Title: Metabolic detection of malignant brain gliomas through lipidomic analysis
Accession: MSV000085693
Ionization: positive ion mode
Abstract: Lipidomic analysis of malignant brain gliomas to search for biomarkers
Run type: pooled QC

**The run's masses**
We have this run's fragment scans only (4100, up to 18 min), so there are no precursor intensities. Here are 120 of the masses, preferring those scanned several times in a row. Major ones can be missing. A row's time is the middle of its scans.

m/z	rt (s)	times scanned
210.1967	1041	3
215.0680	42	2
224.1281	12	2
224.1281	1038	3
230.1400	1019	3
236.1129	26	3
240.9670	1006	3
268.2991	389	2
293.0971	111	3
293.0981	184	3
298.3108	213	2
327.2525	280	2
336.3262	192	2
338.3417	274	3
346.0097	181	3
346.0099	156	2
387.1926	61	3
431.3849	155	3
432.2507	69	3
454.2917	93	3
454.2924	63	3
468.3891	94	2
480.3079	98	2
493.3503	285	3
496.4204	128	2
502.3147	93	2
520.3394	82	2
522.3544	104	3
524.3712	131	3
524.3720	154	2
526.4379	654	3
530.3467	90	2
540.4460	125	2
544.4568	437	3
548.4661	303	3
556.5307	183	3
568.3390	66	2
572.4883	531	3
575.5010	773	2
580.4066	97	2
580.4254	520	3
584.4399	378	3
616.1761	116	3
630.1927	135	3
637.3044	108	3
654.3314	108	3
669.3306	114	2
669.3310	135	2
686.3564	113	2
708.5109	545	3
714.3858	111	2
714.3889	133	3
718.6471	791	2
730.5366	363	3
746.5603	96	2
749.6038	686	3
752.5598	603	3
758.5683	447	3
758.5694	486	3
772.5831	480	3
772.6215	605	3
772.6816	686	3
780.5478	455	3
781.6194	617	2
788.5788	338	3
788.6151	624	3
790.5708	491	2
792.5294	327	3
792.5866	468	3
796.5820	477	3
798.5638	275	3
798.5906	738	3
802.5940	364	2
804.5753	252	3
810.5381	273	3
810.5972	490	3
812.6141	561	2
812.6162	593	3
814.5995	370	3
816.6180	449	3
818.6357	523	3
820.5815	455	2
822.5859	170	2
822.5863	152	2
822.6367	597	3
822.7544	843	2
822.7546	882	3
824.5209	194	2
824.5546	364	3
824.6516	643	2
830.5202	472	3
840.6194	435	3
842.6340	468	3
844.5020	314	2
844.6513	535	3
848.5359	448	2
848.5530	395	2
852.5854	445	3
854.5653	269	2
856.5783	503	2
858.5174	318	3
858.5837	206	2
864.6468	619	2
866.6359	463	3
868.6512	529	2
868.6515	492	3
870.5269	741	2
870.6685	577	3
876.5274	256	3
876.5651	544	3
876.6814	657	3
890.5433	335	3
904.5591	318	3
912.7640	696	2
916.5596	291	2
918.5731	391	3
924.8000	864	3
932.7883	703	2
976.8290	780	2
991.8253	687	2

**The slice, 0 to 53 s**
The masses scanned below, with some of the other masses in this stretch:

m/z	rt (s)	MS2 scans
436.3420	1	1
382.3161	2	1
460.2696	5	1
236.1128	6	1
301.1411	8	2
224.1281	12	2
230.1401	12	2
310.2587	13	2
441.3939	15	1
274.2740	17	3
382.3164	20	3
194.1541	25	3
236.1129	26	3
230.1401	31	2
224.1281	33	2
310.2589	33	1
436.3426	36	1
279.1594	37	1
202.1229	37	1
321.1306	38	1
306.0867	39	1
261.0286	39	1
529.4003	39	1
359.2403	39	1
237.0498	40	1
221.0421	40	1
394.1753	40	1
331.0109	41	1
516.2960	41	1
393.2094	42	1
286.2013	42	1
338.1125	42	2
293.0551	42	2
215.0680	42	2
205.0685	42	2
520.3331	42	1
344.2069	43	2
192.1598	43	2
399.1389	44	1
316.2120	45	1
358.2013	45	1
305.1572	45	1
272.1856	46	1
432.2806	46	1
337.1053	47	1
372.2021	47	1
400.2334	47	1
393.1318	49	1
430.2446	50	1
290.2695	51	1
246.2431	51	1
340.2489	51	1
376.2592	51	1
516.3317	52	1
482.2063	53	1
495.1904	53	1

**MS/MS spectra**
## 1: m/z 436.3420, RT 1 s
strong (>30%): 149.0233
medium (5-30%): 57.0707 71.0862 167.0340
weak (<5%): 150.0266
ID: Peaks explained: 167.0340 C8H7O4+, 149.0233 C8H5O3+, 71.0862 C5H11+, 57.0707 C4H9+. Ion C26H46NO4+, likely [M+NH4]+ of C26H42O4; structure open. (p = 0.93).
Ranked candidates for C26H42O4 [M+NH4]+: Dinonyl phthalate, CCCCCCCCCOC(=O)c1ccccc1C(=O)OCCCCCCCCC (0.11); Octyl decyl phthalate, CCCCCCCCCCOC(=O)c1ccccc1C(=O)OCCCCCCCC (0.05); 1-O-heptyl 2-O-undecyl benzene-1,2-dicarboxylate, CCCCCCCCCCCOC(=O)c1ccccc1C(=O)OCCCCCCC (0.04); bis(2-ethylheptyl) benzene-1,2-dicarboxylate, CCCCCC(CC)COC(=O)c1ccccc1C(=O)OCC(CC)CCCCC (0.03); none of these (0.77)

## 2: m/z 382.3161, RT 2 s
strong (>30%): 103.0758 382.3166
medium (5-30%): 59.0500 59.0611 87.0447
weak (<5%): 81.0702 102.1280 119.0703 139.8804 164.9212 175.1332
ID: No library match. Ranked ion formulas (unconfirmed): C20H40N5O2+ 0.19. Fragments with one fitting formula: 102.1280 C6H16N+, 87.0447 C4H7O2+, 81.0702 C6H9+, 59.0611 C2H7N2+, 59.0500 C3H7O+.

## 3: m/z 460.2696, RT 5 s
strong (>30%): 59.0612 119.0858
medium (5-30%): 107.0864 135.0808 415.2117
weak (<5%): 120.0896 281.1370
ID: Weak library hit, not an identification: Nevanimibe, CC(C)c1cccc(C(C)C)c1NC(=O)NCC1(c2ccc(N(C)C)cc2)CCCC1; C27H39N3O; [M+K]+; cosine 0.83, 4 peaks. Ranked ion formulas (unconfirmed): C27H34N5O2+ 0.11. Neutral losses: C2H7N to 415.2117. Fragments with one fitting formula: 119.0858 C9H11+, 107.0864 C8H11+, 59.0612 C2H7N2+.

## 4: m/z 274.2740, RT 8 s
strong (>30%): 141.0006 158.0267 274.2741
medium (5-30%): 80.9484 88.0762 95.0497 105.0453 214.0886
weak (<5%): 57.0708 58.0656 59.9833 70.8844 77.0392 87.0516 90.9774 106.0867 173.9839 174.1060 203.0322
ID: Composition C16H36NO2+; not identified further. Much of the strong signal is not assigned to this ion.

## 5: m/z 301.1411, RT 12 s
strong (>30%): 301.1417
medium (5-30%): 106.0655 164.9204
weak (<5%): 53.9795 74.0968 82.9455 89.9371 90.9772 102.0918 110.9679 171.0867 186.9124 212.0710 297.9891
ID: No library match. No formula scored well. Fragments with one fitting formula: 106.0655 C7H8N+, 74.0968 C4H12N+.

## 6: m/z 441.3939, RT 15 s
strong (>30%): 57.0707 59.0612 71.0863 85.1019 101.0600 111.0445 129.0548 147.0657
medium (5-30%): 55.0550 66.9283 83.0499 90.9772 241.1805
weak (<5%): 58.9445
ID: Fragments: 129.0548 C6H9O3+, 71.0863 C5H11+, 57.0707 C4H9+. Ion C27H53O4+, likely [M+H]+ of C27H52O4; structure open. (p = 0.90). Likely class: Fatty Acyls.
Ranked candidates for C27H52O4 [M+H]+: CCCCCCCCCCCCCOC(=O)CCCCC(=O)OCCCCCCCC (in silico) (0.14); none of these (0.86)

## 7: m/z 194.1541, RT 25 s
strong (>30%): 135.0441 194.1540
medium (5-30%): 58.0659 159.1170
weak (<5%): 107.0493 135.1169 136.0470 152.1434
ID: Peaks explained: 159.1170 C12H15+, 152.1434 C10H18N+, 135.1169 C10H15+, 107.0493 C7H7O+, 58.0659 C3H8N+. Ion C12H20NO+, likely [M+H]+ of C12H19NO; structure open.

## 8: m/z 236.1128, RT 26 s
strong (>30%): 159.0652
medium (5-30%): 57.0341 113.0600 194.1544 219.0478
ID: Peaks explained: 159.0652 C7H11O4+, 113.0600 C6H9O2+, 57.0341 C3H5O+. Likely triacetin, CC(=O)OCC(COC(C)=O)OC(C)=O or a close isomer (C9H14O6, [M+NH4]+). (p = 0.83).
Ranked candidates for C9H14O6 [M+NH4]+: triacetin, CC(=O)OCC(COC(C)=O)OC(C)=O (0.42); 1,1-diacetyloxypropan-2-yl acetate, CC(=O)OC(C)C(OC(C)=O)OC(C)=O (0.04); none of these (0.54)

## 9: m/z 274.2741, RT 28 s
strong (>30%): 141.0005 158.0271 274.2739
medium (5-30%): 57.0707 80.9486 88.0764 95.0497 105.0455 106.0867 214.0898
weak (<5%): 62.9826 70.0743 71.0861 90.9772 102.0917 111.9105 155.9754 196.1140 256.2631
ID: Fragment formulas: 256.2631 C16H34NO+, 57.0707 C4H9+. Composition C16H36NO2+; not identified further.

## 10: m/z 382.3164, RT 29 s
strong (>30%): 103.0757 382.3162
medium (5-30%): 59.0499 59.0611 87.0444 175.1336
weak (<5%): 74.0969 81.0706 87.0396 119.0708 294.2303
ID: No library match. No formula scored well. Fragments with one fitting formula: 119.0708 C5H11O3+, 87.0444 C4H7O2+, 81.0706 C6H9+, 59.0611 C2H7N2+, 59.0499 C3H7O+.

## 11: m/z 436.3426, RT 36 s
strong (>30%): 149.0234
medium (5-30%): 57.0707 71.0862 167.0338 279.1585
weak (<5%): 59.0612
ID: Fragment formulas: 149.0234 C8H5O3+, 71.0862 C5H11+. Ion C26H46NO4+, likely [M+NH4]+ of C26H42O4; structure open. (p = 0.92). Likely class: Benzene and substituted derivatives.
Ranked candidates for C26H42O4 [M+NH4]+: Dinonyl phthalate, CCCCCCCCCOC(=O)c1ccccc1C(=O)OCCCCCCCCC (0.11); Octyl decyl phthalate, CCCCCCCCCCOC(=O)c1ccccc1C(=O)OCCCCCCCC (0.05); 1-O-heptyl 2-O-undecyl benzene-1,2-dicarboxylate, CCCCCCCCCCCOC(=O)c1ccccc1C(=O)OCCCCCCC (0.04); bis(2-ethylheptyl) benzene-1,2-dicarboxylate, CCCCCC(CC)COC(=O)c1ccccc1C(=O)OCC(CC)CCCCC (0.03); none of these (0.77)

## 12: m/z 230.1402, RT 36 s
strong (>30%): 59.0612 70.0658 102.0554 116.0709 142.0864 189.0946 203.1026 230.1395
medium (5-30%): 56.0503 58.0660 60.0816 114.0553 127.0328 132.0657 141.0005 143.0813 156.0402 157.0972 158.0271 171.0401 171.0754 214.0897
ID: Best ion formula, uncertain: C11H20NO4+. This scan alone may not settle the call.

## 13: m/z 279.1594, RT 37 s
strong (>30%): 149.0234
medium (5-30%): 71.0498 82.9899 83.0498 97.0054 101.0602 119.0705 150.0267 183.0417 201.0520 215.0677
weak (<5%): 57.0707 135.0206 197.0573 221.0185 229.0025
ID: Fragment formulas: 149.0234 C8H5O3+, 119.0705 C5H11O3+, 101.0602 C5H9O2+, 83.0498 C5H7O+, 71.0498 C4H7O+, 57.0707 C4H9+. Ion C16H23O4+, likely [M+H]+ of C16H22O4; structure open. (p = 0.90).
Ranked candidates for C16H22O4 [M+H]+: Dibutyl phthalate, CCCCOC(=O)c1ccccc1C(=O)OCCCC (0.26); Octyl hydrogen phthalate, CCCCCCCCOC(=O)c1ccccc1C(=O)O (0.08); Diisobutyl phthalate, CC(C)COC(=O)c1ccccc1C(=O)OCC(C)C (0.08); Butyl isobutyl phthalate, CCCCOC(=O)c1ccccc1C(=O)OCC(C)C (0.04); none of these (0.54)

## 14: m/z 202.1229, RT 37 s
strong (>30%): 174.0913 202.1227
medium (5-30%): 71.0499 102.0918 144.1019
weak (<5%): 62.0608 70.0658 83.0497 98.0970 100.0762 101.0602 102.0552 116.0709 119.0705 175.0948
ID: Assigned ions: 174.0913 C11H12NO+, 102.0918 C5H12NO+, 100.0762 C5H10NO+, 71.0499 C4H7O+, 70.0658 C4H8N+, 62.0608 C2H8NO+. Best ion formula, uncertain: C13H16NO+. (p = 0.61).
Ranked candidates for C13H15NO [M+H]+: 6-ethoxy-2,4-dimethylquinoline, CCOc1ccc2nc(C)cc(C)c2c1 (0.33); none of these (0.67)

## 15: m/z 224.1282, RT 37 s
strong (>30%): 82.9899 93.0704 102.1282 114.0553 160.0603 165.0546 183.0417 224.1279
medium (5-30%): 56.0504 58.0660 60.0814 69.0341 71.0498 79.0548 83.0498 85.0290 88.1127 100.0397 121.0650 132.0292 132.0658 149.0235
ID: Composition C12H18NO3+; not identified further. This scan alone may not settle the call. (p = 0.98)

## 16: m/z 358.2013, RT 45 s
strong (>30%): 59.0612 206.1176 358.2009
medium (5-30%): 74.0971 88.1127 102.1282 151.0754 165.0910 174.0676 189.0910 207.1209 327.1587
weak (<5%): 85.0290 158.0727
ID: Peaks explained: 206.1176 C12H16NO2+, 151.0754 C9H11O2+. Composition C21H28NO4+; not identified further. (p = 1.00)

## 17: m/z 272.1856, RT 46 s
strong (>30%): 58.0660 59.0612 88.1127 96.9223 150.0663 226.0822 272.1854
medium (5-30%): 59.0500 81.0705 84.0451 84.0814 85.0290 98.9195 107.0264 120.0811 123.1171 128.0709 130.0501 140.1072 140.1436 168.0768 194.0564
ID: Fragments: 140.1072 C8H14NO+, 128.0709 C6H10NO2+, 123.1171 C9H15+, 88.1127 C5H14N+, 85.0290 C4H5O2+, 58.0660 C3H8N+. Ion C14H26NO4+, likely [M+H]+ of C14H25NO4; structure open. (p = 0.91).
Ranked candidates for C14H25NO4 [M+H]+: CC1(C)CC(OC(=O)CCCC(=O)O)CC(C)(C)N1 (0.28); COC(=O)CCC(=O)OC1CC(C)(C)NC(C)(C)C1 (0.21); none of these (0.51)

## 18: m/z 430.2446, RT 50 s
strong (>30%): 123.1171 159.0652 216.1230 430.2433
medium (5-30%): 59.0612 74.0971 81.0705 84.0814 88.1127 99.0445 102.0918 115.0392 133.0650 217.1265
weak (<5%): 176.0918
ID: Assigned product ions: 216.1230 C10H18NO4+, 159.0652 C7H11O4+, 123.1171 C9H15+, 115.0392 C5H7O3+, 99.0445 C5H7O2+, 81.0705 C6H9+. [M+H]+ of C21H35NO8, probably COC(=O)CCC(=O)OCCN1C(C)(C)CC(OC(=O)CCC(=O)OC)CC1(C)C. (p = 0.76).
Ranked candidates for C21H35NO8 [M+H]+: COC(=O)CCC(=O)OCCN1C(C)(C)CC(OC(=O)CCC(=O)OC)CC1(C)C (0.76); none of these (0.24)

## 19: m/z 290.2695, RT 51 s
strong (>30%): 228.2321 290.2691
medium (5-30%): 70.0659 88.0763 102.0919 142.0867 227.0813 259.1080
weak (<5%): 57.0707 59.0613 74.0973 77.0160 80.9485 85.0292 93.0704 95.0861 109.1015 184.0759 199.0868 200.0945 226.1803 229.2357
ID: Assigned product ions: 228.2321 C14H30NO+, 102.0919 C5H12NO+, 88.0763 C4H10NO+. Tentatively 2-[decyl-[2-(2-hydroxyethoxy)ethyl]amino]ethanol, CCCCCCCCCCN(CCO)CCOCCO or a related isomer (C16H35NO3, [M+H]+). (p = 0.69)

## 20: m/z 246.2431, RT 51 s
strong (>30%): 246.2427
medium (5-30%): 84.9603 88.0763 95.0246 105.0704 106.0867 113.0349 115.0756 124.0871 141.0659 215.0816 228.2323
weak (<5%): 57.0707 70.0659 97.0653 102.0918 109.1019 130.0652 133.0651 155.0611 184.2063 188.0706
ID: Composition C14H32NO2+; not identified further. This scan alone may not settle the call.

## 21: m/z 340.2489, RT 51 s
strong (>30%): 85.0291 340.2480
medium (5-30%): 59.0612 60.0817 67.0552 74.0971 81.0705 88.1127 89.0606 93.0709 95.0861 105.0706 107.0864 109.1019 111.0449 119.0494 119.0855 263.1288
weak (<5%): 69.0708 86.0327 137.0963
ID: Fragment formulas: 95.0861 C7H11+, 88.1127 C5H14N+, 85.0291 C4H5O2+, 81.0705 C6H9+, 74.0971 C4H12N+, 60.0817 C3H10N+. A weak lead: CAR 12:2, C19H33NO4, [M+H]+. (p = 0.62)

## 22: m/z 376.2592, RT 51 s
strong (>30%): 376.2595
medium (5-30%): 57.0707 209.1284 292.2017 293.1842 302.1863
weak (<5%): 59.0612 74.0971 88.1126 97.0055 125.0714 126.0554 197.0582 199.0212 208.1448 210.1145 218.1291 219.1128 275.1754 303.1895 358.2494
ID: Peaks explained: 302.1863 C17H24N3O2+, 57.0707 C4H9+. [M+H]+ of C21H33N3O3, probably CC(C)(C)C(=O)Nc1cc(NC(=O)C(C)(C)C)cc(NC(=O)C(C)(C)C)c1. (p = 0.73).
Ranked candidates for C21H33N3O3 [M+H]+: CC(C)(C)C(=O)Nc1cc(NC(=O)C(C)(C)C)cc(NC(=O)C(C)(C)C)c1 (0.73); none of these (0.27)

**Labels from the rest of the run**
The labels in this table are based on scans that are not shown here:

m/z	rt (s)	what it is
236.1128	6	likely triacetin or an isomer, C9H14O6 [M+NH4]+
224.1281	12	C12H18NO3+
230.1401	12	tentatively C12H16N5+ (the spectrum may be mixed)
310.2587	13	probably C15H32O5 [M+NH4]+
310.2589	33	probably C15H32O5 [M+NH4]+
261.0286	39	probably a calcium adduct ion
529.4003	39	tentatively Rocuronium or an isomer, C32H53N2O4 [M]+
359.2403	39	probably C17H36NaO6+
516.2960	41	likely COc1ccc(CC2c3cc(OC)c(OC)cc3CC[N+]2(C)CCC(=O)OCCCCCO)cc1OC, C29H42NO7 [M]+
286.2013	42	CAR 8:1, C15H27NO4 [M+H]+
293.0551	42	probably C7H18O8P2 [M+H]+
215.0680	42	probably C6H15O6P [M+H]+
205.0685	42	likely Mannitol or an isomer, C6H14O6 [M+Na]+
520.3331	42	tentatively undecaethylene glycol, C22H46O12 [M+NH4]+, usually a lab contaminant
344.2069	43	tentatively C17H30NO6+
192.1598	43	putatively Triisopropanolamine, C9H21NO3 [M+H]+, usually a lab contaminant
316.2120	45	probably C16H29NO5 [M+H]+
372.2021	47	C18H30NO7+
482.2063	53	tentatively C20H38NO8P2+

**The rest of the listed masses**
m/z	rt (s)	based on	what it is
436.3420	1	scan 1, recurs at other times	probably C26H42O4 [M+NH4]+ (perhaps background, or a peak's tail)
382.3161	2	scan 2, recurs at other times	unassigned (perhaps background, or a peak's tail)
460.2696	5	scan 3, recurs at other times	unassigned (perhaps background, or a peak's tail)
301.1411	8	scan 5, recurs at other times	unassigned (perhaps background, or a peak's tail)
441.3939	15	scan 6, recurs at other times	probably C27H52O4 [M+H]+ (perhaps background, or a peak's tail)
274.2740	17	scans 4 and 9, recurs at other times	probably C16H36NO2+ (the spectrum may be mixed) (perhaps background, or a peak's tail)
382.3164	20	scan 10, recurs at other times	unassigned (perhaps background, or a peak's tail)
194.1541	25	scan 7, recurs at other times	probably C12H19NO [M+H]+ (perhaps background, or a peak's tail)
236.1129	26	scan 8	likely triacetin or an isomer, C9H14O6 [M+NH4]+
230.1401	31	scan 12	tentatively C11H20NO4+
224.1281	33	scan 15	probably C12H18NO3+
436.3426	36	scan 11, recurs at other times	probably C26H42O4 [M+NH4]+ (perhaps background, or a peak's tail)
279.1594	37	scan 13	probably C16H22O4 [M+H]+
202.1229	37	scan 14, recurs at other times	tentatively C13H16NO+ (perhaps background, or a peak's tail)
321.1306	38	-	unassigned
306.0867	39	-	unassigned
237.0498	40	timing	probably [M+Na]+ of the molecule that gives 215.0680 (C6H15O6P)
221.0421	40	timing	probably [M+K]+ of the molecule that gives 205.0685 (likely Mannitol or an isomer)
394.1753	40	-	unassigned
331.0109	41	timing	probably [M+K]+ of the molecule that gives 293.0551 (C7H18O8P2)
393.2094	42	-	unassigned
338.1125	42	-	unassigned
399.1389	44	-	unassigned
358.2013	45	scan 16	C21H28NO4+
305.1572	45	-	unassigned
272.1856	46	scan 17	probably C14H25NO4 [M+H]+
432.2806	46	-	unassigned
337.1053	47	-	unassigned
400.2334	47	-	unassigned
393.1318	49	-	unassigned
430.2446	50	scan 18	likely COC(=O)CCC(=O)OCCN1C(C)(C)CC(OC(=O)CCC(=O)OC)CC1(C)C, C21H35NO8 [M+H]+, usually a lab contaminant
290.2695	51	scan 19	tentatively 2-[decyl-[2-(2-hydroxyethoxy)ethyl]amino]ethanol or an isomer, C16H35NO3 [M+H]+, usually a lab contaminant
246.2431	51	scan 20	probably C14H32NO2+
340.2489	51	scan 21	tentatively CAR 12:2, C19H33NO4 [M+H]+
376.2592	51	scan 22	likely CC(C)(C)C(=O)Nc1cc(NC(=O)C(C)(C)C)cc(NC(=O)C(C)(C)C)c1, C21H33N3O3 [M+H]+, usually a lab contaminant
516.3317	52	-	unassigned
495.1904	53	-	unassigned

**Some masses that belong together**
- At 42 s, 2 masses probably come from one molecule, C7H18O8P2: 293.0551 [M+H]+ and 331.0109 [M+K]+.
- At 42 s, 2 masses probably come from one molecule, C6H15O6P: 215.0680 [M+H]+ and 237.0498 [M+Na]+.
- At 42 s, 2 masses probably come from one molecule, likely Mannitol or an isomer (C6H14O6): 205.0685 [M+Na]+ and 221.0421 [M+K]+.